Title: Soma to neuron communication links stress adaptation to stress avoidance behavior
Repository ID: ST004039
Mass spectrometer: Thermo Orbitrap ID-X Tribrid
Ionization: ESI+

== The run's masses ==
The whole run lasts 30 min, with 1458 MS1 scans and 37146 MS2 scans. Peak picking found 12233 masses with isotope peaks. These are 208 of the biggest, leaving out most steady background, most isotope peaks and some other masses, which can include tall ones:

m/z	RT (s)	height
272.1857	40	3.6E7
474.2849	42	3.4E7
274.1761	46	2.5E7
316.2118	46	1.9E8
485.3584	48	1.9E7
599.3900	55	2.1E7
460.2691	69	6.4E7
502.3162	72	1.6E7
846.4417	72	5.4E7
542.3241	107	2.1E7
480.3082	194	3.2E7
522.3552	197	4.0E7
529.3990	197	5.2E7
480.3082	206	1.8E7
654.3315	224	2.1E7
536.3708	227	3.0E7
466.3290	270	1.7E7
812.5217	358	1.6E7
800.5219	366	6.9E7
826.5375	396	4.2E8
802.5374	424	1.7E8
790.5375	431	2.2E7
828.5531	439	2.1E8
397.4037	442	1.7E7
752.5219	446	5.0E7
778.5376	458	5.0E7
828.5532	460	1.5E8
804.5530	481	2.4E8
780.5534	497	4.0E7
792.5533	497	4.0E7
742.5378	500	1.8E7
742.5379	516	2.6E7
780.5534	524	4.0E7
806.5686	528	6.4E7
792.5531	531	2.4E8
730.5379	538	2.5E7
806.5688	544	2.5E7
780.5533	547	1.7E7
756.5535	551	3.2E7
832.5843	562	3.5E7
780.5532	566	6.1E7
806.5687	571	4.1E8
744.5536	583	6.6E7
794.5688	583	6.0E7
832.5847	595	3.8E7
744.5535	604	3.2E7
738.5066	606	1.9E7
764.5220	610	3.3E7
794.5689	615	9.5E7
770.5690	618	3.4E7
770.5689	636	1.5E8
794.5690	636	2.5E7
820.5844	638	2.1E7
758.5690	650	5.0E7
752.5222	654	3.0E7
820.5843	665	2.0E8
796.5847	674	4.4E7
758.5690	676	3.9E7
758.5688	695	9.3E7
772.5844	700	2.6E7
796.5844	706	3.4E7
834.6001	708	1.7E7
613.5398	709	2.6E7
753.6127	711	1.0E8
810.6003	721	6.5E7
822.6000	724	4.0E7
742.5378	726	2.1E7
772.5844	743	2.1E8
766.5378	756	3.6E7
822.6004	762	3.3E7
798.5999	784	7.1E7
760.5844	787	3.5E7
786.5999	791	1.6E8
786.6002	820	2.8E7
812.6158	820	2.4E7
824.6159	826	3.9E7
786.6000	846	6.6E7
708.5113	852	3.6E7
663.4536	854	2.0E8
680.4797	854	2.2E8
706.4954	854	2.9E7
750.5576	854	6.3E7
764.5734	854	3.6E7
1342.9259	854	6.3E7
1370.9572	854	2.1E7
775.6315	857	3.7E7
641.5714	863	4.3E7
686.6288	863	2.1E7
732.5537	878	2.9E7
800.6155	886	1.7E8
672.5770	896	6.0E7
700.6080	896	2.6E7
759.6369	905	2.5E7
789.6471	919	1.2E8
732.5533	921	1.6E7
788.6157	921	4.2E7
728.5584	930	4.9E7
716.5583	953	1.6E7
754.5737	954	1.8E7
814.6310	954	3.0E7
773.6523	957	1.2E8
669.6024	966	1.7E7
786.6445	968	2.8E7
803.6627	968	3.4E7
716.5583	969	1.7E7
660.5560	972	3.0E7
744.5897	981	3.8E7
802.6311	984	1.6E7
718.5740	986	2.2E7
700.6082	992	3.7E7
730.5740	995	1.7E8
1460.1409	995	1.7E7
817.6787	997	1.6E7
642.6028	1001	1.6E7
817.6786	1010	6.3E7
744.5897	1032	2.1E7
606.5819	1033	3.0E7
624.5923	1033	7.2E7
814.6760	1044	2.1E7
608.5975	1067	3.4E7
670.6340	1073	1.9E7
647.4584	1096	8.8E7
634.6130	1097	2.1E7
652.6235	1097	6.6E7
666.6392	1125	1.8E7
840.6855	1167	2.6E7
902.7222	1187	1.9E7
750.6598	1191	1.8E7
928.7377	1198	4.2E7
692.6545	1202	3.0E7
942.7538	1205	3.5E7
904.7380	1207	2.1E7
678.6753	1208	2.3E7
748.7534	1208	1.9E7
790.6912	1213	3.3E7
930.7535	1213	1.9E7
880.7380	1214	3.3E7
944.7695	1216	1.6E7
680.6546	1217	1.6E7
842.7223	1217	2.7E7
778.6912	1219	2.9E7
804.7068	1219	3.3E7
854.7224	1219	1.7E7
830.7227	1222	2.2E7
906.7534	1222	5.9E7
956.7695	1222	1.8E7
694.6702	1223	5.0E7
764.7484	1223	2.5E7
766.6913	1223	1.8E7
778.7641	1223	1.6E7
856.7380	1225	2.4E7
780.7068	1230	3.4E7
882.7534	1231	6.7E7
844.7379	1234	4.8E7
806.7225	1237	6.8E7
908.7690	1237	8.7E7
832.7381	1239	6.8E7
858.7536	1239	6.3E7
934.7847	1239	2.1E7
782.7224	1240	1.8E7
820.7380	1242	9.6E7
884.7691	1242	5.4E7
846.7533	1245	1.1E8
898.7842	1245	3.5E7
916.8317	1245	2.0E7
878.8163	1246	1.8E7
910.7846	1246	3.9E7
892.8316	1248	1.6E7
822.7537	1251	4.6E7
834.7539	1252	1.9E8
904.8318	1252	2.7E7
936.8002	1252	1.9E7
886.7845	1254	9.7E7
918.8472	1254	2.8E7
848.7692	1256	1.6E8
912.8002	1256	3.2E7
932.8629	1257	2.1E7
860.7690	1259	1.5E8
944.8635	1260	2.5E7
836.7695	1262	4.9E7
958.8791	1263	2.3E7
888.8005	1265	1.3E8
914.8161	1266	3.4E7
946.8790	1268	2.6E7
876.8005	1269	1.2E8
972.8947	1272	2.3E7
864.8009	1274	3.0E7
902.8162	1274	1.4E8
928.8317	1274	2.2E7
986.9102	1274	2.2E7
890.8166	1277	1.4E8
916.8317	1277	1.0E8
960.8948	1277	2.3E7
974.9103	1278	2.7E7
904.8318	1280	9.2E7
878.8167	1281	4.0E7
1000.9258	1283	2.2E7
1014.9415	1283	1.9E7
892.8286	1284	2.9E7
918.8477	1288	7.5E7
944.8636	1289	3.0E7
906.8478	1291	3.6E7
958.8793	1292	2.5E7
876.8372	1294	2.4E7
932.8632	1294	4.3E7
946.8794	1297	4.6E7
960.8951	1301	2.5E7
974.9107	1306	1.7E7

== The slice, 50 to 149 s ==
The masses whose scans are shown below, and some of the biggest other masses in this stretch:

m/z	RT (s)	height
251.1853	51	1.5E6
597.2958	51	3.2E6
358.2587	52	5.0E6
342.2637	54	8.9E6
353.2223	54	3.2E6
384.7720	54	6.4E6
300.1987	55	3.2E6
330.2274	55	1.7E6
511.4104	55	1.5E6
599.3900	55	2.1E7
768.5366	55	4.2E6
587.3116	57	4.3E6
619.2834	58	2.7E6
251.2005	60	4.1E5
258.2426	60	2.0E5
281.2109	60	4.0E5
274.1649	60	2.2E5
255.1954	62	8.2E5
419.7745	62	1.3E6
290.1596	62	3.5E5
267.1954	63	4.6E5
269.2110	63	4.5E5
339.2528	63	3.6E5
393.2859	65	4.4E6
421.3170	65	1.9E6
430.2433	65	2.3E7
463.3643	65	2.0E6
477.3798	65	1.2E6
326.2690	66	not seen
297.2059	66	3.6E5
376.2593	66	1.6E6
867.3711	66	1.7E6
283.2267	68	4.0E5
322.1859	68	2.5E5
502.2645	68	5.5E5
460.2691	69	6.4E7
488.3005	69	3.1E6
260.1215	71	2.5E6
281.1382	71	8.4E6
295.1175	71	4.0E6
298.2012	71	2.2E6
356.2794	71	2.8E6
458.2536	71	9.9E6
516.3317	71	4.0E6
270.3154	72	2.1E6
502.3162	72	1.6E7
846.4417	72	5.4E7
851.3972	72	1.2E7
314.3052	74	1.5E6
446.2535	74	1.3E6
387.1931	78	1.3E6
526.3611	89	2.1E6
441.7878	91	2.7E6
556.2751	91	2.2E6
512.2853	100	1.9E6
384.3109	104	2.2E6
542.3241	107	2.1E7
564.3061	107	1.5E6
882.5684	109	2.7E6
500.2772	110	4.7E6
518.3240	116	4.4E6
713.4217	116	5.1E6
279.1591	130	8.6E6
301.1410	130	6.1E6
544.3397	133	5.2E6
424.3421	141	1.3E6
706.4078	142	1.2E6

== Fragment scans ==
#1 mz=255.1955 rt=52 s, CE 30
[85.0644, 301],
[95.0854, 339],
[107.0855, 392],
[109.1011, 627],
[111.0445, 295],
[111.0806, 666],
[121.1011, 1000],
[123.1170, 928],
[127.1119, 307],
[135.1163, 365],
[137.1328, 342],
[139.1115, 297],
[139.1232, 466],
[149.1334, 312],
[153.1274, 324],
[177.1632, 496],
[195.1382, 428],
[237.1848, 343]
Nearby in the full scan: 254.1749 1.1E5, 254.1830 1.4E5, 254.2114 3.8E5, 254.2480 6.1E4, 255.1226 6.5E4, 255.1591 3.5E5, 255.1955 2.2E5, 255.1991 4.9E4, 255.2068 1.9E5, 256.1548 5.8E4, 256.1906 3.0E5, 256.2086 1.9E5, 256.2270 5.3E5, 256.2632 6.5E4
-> Ion C15H27O3+, likely [M+H]+ of C15H26O3; structure open. Estimated probability 0.94.
Peak formulas, by exact mass: m/z 237.1848 C15H25O2+ (loss of H2O) | m/z 195.1382 C12H19O2+ (loss of C3H8O) | m/z 177.1632 C13H21+ (loss of C2H6O3) | m/z 153.1274 C10H17O+ (loss of C5H10O2) | m/z 139.1115 C9H15O+ (loss of C6H12O2) | m/z 137.1328 C10H17+ (loss of C5H10O3) | m/z 135.1163 C10H15+ (loss of C5H12O3) | m/z 127.1119 C8H15O+ (loss of C7H12O2) | m/z 123.1170 C9H15+ (loss of C6H12O3) | m/z 121.1011 C9H13+ (loss of C6H14O3) | m/z 111.0806 C7H11O+ (loss of C8H16O2) | m/z 111.0445 C6H7O2+ (loss of C9H20O) | m/z 109.1011 C8H13+ (loss of C7H14O3) | m/z 107.0855 C8H11+ (loss of C7H16O3) | m/z 95.0854 C7H11+ (loss of C8H16O3) | m/z 85.0644 C5H9O+ (loss of C10H18O2)
Candidates for C15H26O3 [M+H]+, with the chance of each: 6-Acetoxydihydrotheaspirane, CC(=O)OC1(C)CCCC(C)(C)C12CCC(C)O2 (0.35) | other (0.65)

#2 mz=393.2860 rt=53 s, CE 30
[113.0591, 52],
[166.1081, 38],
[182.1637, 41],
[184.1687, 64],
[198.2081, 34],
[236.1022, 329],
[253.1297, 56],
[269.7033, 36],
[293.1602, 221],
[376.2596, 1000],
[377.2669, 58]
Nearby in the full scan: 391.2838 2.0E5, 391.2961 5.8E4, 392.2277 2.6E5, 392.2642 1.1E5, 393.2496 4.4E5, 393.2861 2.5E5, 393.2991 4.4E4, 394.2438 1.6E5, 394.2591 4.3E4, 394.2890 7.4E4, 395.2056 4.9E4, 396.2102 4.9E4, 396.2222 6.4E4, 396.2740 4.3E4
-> The ion is C21H37N4O3+. This scan alone may not settle the call. Estimated probability 0.91. The spectrum may be mixed.
Peak formulas, by exact mass: m/z 376.2596 C21H34N3O3+ (loss of NH3) | m/z 293.1602 C14H21N4O3+ (loss of C7H16) | m/z 253.1297 C11H17N4O3+ (loss of C10H20) | m/z 236.1022 C11H14N3O3+ (loss of C10H23N) | m/z 184.1687 C11H22NO+ | m/z 113.0591 C6H9O2+

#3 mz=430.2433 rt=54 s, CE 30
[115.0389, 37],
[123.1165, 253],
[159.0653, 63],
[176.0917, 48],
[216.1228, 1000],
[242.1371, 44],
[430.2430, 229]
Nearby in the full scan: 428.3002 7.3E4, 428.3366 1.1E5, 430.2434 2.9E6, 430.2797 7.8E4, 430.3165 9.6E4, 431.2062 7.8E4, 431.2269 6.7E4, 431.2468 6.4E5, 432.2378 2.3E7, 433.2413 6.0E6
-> [M+H]+ of C21H35NO8, probably COC(=O)CCC(=O)OCCN1C(C)(C)CC(OC(=O)CCC(=O)OC)CC1(C)C. Estimated probability 0.78.
Peak formulas, by exact mass: m/z 430.2430 precursor | m/z 216.1228 C10H18NO4+ | m/z 176.0917 C7H14NO4+ | m/z 159.0653 C7H11O4+ from *CCOC(=O)CCC(=O)OC | m/z 123.1165 C9H15+
Candidates for C21H35NO8 [M+H]+, with the chance of each: COC(=O)CCC(=O)OCCN1C(C)(C)CC(OC(=O)CCC(=O)OC)CC1(C)C (0.78) | other (0.22)

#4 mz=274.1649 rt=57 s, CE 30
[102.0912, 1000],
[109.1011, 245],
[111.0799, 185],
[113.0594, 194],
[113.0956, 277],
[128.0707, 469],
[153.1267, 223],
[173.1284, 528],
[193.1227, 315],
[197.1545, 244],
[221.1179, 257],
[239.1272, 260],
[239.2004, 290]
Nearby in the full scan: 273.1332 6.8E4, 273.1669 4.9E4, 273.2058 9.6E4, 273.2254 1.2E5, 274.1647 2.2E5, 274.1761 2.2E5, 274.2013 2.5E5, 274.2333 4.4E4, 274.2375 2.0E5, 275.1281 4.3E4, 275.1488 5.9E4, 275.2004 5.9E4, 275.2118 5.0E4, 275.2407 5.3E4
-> Ion formula probably C13H24NO5+. This scan alone may not settle the call. Estimated probability 0.78. The spectrum may be mixed.
Peak formulas, by exact mass: m/z 239.1272 C13H19O4+ (loss of H2O + NH3) | m/z 193.1227 C12H17O2+ | m/z 153.1267 C10H17O+ (loss of C3H7NO4) | m/z 128.0707 C6H10NO2+ (loss of C7H14O3) | m/z 113.0956 C7H13O+ (loss of C6H11NO4) | m/z 113.0594 C6H9O2+ (loss of C7H15NO3) | m/z 111.0799 C7H11O+ (loss of C6H13NO4) | m/z 109.1011 C8H13+ (loss of C5H11NO5) | m/z 102.0912 C5H12NO+ (loss of C8H12O4)

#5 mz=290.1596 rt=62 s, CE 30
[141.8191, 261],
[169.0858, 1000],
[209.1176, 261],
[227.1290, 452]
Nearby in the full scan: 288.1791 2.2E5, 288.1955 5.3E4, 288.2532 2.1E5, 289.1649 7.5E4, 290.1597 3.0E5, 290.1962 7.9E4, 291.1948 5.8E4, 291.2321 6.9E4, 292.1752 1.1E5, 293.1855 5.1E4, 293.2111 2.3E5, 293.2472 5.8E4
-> Ion formula probably C13H24NO6+. Estimated probability 0.74.
Peak formulas, by exact mass: m/z 209.1176 C12H17O3+ | m/z 169.0858 C9H13O3+ (loss of C4H11NO3)

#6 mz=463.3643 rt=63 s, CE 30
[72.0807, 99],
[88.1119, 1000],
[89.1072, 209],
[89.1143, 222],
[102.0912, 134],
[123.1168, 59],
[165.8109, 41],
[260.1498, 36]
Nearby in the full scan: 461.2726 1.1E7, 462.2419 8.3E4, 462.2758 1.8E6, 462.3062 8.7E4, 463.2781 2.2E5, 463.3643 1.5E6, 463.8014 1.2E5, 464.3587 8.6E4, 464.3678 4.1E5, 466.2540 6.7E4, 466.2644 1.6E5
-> Candidate ion formulas, none certain: C26H47N4O3+, score 0.86. Top candidate: [M+H]+ of C26H46N4O3. Assuming C26H47N4O3+: fragments: 123.1168 C9H15+, 102.0912 C5H12NO+, 89.1072 C4H13N2+, 88.1119 C5H14N+, 72.0807 C4H10N+. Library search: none.

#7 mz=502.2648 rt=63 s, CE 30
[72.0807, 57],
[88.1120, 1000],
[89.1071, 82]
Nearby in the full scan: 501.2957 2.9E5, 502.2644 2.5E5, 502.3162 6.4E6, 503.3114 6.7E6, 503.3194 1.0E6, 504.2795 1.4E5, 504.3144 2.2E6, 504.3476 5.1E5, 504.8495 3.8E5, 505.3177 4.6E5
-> By mass alone: 89.1071 C4H13N2+, 88.1120 C5H14N+, 72.0807 C4H10N+. No confident formula. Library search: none. The spectrum may be mixed.

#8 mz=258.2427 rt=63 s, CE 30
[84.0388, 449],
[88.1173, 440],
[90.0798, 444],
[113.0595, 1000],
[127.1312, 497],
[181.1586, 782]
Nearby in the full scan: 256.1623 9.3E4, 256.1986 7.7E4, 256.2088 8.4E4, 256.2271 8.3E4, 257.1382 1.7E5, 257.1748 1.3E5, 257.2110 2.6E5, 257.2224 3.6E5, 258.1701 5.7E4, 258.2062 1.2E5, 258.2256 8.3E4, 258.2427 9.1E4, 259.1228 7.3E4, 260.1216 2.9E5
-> Ion formula probably C15H32NO2+. Some main peaks are unassigned, so the spectrum may be mixed. The spectrum may be mixed.

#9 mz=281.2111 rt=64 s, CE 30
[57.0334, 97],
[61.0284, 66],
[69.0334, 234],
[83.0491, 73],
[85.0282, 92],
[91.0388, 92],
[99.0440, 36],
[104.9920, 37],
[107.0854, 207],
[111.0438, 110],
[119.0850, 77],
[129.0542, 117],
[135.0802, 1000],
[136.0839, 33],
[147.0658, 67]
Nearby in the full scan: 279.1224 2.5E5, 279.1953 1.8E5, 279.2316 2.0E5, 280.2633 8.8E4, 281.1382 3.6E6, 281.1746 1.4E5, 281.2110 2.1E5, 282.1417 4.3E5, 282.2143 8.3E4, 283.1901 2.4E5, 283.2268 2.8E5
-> Ion formula probably C17H29O3+. Estimated probability 0.74. The spectrum may be mixed.
Peak formulas, by exact mass: m/z 135.0802 C9H11O+ (loss of C8H18O2) | m/z 129.0542 C6H9O3+ (loss of C11H20) | m/z 119.0850 C9H11+ (loss of C8H18O3) | m/z 111.0438 C6H7O2+ (loss of C11H22O) | m/z 107.0854 C8H11+ (loss of C9H18O3) | m/z 91.0388 C3H7O3+ (loss of C14H22) | m/z 85.0282 C4H5O2+ (loss of C13H24O) | m/z 83.0491 C5H7O+ (loss of C12H22O2) | m/z 69.0334 C4H5O+ | m/z 61.0284 C2H5O2+ | m/z 57.0334 C3H5O+
Candidates for C17H28O3 [M+H]+, with the chance of each: Dihydropanaxacol, CCCCCCCC(O)C(O)CC#CC#CC(O)CC (0.12) | other (0.88)

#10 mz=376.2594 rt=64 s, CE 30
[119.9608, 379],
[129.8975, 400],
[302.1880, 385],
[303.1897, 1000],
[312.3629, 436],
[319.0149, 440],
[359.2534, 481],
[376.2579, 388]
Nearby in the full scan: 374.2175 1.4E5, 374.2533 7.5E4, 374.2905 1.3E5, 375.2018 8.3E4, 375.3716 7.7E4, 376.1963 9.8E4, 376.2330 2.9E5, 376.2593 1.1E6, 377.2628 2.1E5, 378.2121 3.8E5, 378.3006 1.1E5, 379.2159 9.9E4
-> The ion is C21H34N3O3+. This scan alone may not settle the call. Some main peaks are unassigned, so the spectrum may be mixed.

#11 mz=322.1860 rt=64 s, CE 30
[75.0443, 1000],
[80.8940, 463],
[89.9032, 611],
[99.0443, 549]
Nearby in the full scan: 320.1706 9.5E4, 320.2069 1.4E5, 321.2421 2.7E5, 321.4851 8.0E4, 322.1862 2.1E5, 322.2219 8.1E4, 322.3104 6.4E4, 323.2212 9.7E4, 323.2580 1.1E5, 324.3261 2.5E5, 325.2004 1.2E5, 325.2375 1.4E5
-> Ion formula probably C14H28NO7+. This ion alone may not settle the call. Estimated probability 0.73. The spectrum may be mixed.
Peak formulas, by exact mass: m/z 99.0443 C5H7O2+ | m/z 75.0443 C3H7O2+

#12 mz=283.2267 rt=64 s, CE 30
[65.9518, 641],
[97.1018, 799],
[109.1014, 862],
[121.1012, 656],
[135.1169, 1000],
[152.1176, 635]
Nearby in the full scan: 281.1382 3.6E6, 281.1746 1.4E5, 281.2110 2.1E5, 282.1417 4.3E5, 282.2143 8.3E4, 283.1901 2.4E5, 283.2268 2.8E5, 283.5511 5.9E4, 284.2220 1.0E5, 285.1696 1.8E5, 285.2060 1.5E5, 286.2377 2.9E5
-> Ion formula probably C17H31O3+. Estimated probability 0.87. The spectrum may be mixed.
Peak formulas, by exact mass: m/z 135.1169 C10H15+ (loss of C7H16O3) | m/z 121.1012 C9H13+ (loss of C8H18O3) | m/z 109.1014 C8H13+ (loss of C9H18O3) | m/z 97.1018 C7H13+ (loss of C10H18O3)

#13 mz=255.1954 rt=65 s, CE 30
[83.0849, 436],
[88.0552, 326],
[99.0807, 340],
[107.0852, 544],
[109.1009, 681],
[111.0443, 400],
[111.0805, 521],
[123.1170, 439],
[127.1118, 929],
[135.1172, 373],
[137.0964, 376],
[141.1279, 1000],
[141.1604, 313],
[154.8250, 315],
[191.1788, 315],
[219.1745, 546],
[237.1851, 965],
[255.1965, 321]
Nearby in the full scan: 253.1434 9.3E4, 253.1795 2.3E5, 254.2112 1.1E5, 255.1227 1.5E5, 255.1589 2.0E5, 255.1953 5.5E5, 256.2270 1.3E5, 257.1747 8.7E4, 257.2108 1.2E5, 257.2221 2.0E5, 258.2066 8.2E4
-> The ion is C15H27O3+. Estimated probability 0.99.
Peak formulas, by exact mass: m/z 255.1965 precursor | m/z 237.1851 C15H25O2+ (loss of H2O) | m/z 219.1745 C15H23O+ (loss of 2 H2O) | m/z 191.1788 C14H23+ (loss of CH2O2 + H2O) | m/z 141.1279 C9H17O+ (loss of C6H10O2) | m/z 137.0964 C9H13O+ (loss of C6H14O2) | m/z 135.1172 C10H15+ (loss of C5H12O3) | m/z 127.1118 C8H15O+ (loss of C7H12O2) | m/z 123.1170 C9H15+ (loss of C6H12O3) | m/z 111.0805 C7H11O+ (loss of C8H16O2) | m/z 111.0443 C6H7O2+ (loss of C9H20O) | m/z 109.1009 C8H13+ (loss of C7H14O3) | m/z 107.0852 C8H11+ (loss of C7H16O3) | m/z 99.0807 C6H11O+ (loss of C9H16O2) | m/z 83.0849 C6H11+ (loss of C9H16O3)

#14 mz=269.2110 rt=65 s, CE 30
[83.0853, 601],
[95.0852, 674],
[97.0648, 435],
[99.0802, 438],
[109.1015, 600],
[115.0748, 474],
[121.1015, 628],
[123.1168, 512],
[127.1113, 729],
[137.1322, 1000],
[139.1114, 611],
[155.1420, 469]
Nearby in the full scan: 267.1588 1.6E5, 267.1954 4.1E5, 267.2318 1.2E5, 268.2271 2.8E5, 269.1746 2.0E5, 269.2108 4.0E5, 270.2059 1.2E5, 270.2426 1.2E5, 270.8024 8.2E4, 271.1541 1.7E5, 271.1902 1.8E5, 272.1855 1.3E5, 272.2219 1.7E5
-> The ion is C16H29O3+. Estimated probability 0.99.
Peak formulas, by exact mass: m/z 155.1420 C10H19O+ (loss of C6H10O2) | m/z 139.1114 C9H15O+ (loss of C7H14O2) | m/z 137.1322 C10H17+ (loss of C6H12O3) | m/z 127.1113 C8H15O+ (loss of C8H14O2) | m/z 123.1168 C9H15+ (loss of C7H14O3) | m/z 121.1015 C9H13+ (loss of C7H16O3) | m/z 115.0748 C6H11O2+ (loss of C10H18O) | m/z 109.1015 C8H13+ (loss of C8H16O3) | m/z 99.0802 C6H11O+ (loss of C10H18O2) | m/z 97.0648 C6H9O+ (loss of C10H20O2) | m/z 95.0852 C7H11+ (loss of C9H18O3) | m/z 83.0853 C6H11+ (loss of C10H18O3)

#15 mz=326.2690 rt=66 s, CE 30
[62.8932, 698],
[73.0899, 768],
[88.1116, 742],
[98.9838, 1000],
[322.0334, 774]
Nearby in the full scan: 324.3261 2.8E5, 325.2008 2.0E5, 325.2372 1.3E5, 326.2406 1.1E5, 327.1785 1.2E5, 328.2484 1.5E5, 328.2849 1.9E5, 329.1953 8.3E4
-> Ion formula probably C19H36NO3+. This ion alone may not settle the call. Some main peaks are unassigned, so the spectrum may be mixed.

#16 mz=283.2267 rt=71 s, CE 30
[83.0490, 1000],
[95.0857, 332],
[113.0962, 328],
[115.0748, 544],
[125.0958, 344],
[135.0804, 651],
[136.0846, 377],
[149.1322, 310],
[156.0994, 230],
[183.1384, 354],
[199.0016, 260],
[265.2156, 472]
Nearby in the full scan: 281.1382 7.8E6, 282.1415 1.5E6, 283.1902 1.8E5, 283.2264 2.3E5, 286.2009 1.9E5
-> Ion formula probably C17H31O3+. Estimated probability 0.69.
Peak formulas, by exact mass: m/z 265.2156 C17H29O2+ (loss of H2O) | m/z 183.1384 C11H19O2+ (loss of C6H12O) | m/z 149.1322 C11H17+ (loss of C6H14O3) | m/z 135.0804 C9H11O+ | m/z 125.0958 C8H13O+ (loss of C9H18O2) | m/z 115.0748 C6H11O2+ (loss of C11H20O) | m/z 113.0962 C7H13O+ (loss of C10H18O2) | m/z 95.0857 C7H11+ (loss of C10H20O3) | m/z 83.0490 C5H7O+

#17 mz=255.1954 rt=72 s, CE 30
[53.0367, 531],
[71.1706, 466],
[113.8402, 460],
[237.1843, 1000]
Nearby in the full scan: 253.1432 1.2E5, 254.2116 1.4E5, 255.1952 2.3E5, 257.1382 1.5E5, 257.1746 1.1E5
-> The ion is C15H27O3+. Some main peaks are unassigned, so the spectrum may be mixed.

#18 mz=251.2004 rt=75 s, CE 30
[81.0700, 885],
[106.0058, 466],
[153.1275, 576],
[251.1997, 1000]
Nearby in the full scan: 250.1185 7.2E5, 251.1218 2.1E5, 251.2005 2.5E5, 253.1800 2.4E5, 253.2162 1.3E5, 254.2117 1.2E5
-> The ion is C16H27O2+. Estimated probability 0.96.
Peak formulas, by exact mass: m/z 251.1997 precursor | m/z 153.1275 C10H17O+ (loss of C6H10O) | m/z 81.0700 C6H9+ (loss of C10H18O2)

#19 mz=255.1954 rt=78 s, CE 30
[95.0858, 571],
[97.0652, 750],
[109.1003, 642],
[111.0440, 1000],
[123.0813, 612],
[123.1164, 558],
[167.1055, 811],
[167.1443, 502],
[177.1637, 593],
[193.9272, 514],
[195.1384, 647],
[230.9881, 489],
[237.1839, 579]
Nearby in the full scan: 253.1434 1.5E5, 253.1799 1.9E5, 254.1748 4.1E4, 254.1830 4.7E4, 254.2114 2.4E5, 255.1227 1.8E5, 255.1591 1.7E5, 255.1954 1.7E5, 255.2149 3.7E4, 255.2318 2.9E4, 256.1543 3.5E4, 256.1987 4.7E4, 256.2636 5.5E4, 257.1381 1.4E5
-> Ion C15H27O3+, likely [M+H]+ of C15H26O3; structure open. Estimated probability 0.92.
Peak formulas, by exact mass: m/z 237.1839 C15H25O2+ (loss of H2O) | m/z 195.1384 C12H19O2+ (loss of C3H8O) | m/z 177.1637 C13H21+ (loss of C2H6O3) | m/z 167.1055 C10H15O2+ (loss of C5H12O) | m/z 123.1164 C9H15+ (loss of C6H12O3) | m/z 111.0440 C6H7O2+ (loss of C9H20O) | m/z 109.1003 C8H13+ (loss of C7H14O3) | m/z 97.0652 C6H9O+ (loss of C9H18O2) | m/z 95.0858 C7H11+ (loss of C8H16O3)
Candidates for C15H26O3 [M+H]+, with the chance of each: 5-hexyl-2-hydroxy-2-pentyluran-3-one, CCCCCCC1=CC(=O)C(O)(CCCCC)O1 (0.08) | 5-hydroxy-3,4-dimethyl-5-nonylfuran-2-one, CCCCCCCCCC1(O)OC(=O)C(C)=C1C (0.05) | CCCCCC1(CC)CC2(CC)OC(=O)CC2O1 (0.04) | other (0.83)

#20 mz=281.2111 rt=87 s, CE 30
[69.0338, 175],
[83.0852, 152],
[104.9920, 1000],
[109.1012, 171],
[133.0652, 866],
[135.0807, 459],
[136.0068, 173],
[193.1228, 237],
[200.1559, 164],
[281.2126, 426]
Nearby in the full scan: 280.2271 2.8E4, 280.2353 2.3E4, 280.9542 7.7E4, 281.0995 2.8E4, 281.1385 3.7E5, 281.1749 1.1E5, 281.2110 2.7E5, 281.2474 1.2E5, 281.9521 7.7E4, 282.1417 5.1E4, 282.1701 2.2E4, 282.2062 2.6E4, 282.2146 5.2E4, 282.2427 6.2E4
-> Ion C17H29O3+, likely [M+H]+ of C17H28O3; structure open. Estimated probability 0.79. The spectrum may be mixed.
Peak formulas, by exact mass: m/z 281.2126 precursor | m/z 200.1559 C15H20+• | m/z 193.1228 C12H17O2+ (loss of C5H12O) | m/z 135.0807 C9H11O+ (loss of C8H18O2) | m/z 133.0652 C9H9O+ | m/z 109.1012 C8H13+ (loss of C9H16O3) | m/z 83.0852 C6H11+ (loss of C11H18O3) | m/z 69.0338 C4H5O+

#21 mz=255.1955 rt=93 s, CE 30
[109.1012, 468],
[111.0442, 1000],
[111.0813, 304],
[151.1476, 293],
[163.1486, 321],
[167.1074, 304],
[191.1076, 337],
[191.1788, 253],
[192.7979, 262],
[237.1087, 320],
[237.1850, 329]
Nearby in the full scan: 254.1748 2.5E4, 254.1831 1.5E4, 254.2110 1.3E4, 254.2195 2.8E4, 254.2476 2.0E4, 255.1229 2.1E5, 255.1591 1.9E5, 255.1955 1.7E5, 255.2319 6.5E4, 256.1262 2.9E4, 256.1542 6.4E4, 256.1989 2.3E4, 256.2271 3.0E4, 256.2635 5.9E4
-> The ion is C15H27O3+. Estimated probability 0.94.
Peak formulas, by exact mass: m/z 237.1850 C15H25O2+ (loss of H2O) | m/z 191.1788 C14H23+ (loss of CH2O2 + H2O) | m/z 163.1486 C12H19+ (loss of C3H8O3) | m/z 151.1476 C11H19+ (loss of C4H8O3) | m/z 111.0442 C6H7O2+ (loss of C9H20O) | m/z 109.1012 C8H13+ (loss of C7H14O3)

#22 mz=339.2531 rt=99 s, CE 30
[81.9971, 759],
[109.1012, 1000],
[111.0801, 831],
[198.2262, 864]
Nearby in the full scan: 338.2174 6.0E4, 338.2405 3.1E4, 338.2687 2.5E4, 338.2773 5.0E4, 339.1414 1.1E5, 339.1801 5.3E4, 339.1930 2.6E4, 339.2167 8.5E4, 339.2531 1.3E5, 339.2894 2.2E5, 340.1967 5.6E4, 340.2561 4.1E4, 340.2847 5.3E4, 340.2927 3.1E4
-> Ion formula probably C20H35O4+. Estimated probability 0.85. The spectrum may be mixed.
Peak formulas, by exact mass: m/z 111.0801 C7H11O+ | m/z 109.1012 C8H13+

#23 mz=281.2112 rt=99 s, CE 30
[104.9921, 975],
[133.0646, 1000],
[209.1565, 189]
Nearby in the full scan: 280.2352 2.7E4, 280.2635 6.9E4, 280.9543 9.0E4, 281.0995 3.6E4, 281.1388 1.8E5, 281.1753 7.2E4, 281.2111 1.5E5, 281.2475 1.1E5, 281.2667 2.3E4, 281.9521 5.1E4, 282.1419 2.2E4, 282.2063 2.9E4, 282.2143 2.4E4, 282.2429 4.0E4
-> The ion is C17H29O3+. This scan alone may not settle the call. The spectrum may be mixed.

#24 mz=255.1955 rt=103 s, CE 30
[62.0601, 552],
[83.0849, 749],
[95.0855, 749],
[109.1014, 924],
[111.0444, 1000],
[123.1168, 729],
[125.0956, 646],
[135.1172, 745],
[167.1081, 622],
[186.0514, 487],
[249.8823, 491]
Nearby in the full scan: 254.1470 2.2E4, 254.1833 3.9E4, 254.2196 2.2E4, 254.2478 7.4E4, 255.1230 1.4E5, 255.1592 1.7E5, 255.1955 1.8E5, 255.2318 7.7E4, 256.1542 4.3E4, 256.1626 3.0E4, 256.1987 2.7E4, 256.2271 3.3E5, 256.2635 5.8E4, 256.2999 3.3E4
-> The ion is C15H27O3+. Estimated probability 0.90.
Peak formulas, by exact mass: m/z 135.1172 C10H15+ (loss of C5H12O3) | m/z 125.0956 C8H13O+ (loss of C7H14O2) | m/z 123.1168 C9H15+ (loss of C6H12O3) | m/z 111.0444 C6H7O2+ (loss of C9H20O) | m/z 109.1014 C8H13+ (loss of C7H14O3) | m/z 95.0855 C7H11+ (loss of C8H16O3) | m/z 83.0849 C6H11+ (loss of C9H16O3)
Candidates for C15H26O3 [M+H]+, with the chance of each: 3-methyl-1,4-dioxacyclohexadec-6-en-2-one, CC1OCC=CCCCCCCCCCOC1=O (0.10) | other (0.90)

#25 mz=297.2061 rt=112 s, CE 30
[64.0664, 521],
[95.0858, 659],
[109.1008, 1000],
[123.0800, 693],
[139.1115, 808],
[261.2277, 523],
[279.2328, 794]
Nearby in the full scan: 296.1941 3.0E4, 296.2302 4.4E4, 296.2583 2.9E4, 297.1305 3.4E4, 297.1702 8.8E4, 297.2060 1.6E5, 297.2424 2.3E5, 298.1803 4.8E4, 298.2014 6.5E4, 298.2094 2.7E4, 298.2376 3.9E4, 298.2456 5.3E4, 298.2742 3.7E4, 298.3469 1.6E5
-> Ion formula probably C17H29O4+. This scan alone may not settle the call. Estimated probability 0.89. The spectrum may be mixed.
Peak formulas, by exact mass: m/z 139.1115 C9H15O+ (loss of C8H14O3) | m/z 123.0800 C8H11O+ (loss of C9H18O3) | m/z 109.1008 C8H13+ (loss of C9H16O4) | m/z 95.0858 C7H11+

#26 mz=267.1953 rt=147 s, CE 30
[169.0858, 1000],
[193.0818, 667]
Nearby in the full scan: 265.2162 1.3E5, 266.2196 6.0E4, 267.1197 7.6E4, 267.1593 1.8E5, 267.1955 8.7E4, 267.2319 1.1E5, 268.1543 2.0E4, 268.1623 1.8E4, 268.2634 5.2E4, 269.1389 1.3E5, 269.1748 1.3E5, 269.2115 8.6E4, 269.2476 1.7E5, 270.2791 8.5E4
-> Ion formula probably C16H27O3+. This scan alone may not settle the call. Estimated probability 0.89. The spectrum may be mixed.
Peak formulas, by exact mass: m/z 169.0858 C9H13O3+ (loss of C7H14)
Candidates for C16H26O3 [M+H]+, with the chance of each: 4-hydroxy-6-undecylpyran-2-one, CCCCCCCCCCCc1cc(O)cc(=O)o1 (0.21) | Fupyrone A, CCC(C)CC(C)CC(C)c1cc(O)c(C)c(=O)o1 (0.03) | CC(=O)OC(C)CCC1=C(C)C(=O)CC(C)C1(C)C (0.03) | other (0.73)

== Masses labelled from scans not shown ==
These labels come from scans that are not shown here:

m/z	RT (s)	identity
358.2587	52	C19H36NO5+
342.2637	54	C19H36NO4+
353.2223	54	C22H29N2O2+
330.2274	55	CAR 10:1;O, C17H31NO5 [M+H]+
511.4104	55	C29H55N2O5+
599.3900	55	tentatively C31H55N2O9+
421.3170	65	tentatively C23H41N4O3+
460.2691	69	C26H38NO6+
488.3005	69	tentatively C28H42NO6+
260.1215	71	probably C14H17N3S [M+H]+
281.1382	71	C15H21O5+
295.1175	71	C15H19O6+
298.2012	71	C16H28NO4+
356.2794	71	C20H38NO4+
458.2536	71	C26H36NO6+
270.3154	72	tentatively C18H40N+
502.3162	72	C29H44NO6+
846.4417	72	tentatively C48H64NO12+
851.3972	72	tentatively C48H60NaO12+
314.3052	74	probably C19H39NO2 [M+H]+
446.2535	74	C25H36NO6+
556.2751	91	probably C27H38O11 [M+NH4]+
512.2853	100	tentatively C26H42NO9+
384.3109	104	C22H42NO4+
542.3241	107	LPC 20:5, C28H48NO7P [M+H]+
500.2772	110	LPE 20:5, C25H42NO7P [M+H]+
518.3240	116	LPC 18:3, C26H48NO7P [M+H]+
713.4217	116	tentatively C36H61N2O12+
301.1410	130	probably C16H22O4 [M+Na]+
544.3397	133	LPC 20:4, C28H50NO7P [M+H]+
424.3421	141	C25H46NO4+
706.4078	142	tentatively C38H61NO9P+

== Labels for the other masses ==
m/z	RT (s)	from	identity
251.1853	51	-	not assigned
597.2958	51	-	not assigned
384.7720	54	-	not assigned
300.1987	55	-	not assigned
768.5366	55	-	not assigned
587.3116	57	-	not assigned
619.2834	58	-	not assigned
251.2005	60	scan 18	C16H27O2+
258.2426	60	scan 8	tentatively C15H32NO2+ (the spectrum may be mixed)
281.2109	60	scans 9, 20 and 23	probably C17H28O3 [M+H]+ (the spectrum may be mixed)
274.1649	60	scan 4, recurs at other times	tentatively C13H24NO5+ (the spectrum may be mixed) (perhaps background, or a peak's tail)
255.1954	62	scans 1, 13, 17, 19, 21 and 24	probably C15H26O3 [M+H]+
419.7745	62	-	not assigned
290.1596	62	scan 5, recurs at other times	tentatively C13H24NO6+ (perhaps background, or a peak's tail)
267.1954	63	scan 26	tentatively C16H27O3+ (the spectrum may be mixed)
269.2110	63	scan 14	C16H29O3+
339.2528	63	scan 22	tentatively C20H35O4+ (the spectrum may be mixed)
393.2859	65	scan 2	probably C21H37N4O3+ (the spectrum may be mixed)
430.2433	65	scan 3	likely COC(=O)CCC(=O)OCCN1C(C)(C)CC(OC(=O)CCC(=O)OC)CC1(C)C, C21H35NO8 [M+H]+, usually a lab contaminant
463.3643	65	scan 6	not assigned
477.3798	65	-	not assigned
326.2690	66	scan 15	tentatively C19H36NO3+ (the spectrum may be mixed) (not in the survey scan, so doubtful)
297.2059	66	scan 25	tentatively C17H29O4+ (the spectrum may be mixed)
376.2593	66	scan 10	probably C21H34N3O3+ (the spectrum may be mixed)
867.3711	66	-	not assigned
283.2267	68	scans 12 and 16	tentatively C17H31O3+ (the spectrum may be mixed)
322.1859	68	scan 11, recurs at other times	tentatively C14H28NO7+ (the spectrum may be mixed) (perhaps background, or a peak's tail)
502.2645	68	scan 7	not assigned
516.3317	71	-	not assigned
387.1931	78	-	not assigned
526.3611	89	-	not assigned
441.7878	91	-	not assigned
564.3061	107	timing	probably [M+Na]+ of the molecule that gives 542.3241 (LPC 20:5)
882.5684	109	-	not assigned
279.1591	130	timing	probably [M+H]+ of the molecule that gives 301.1410 (C16H22O4)

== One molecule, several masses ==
- At 107 s, 2 masses probably come from one molecule, LPC 20:5 (C28H48NO7P): 542.3241 [M+H]+ and 564.3061 [M+Na]+.
- At 130 s, 2 masses probably come from one molecule, C16H22O4: 301.1410 [M+Na]+ and 279.1591 [M+H]+.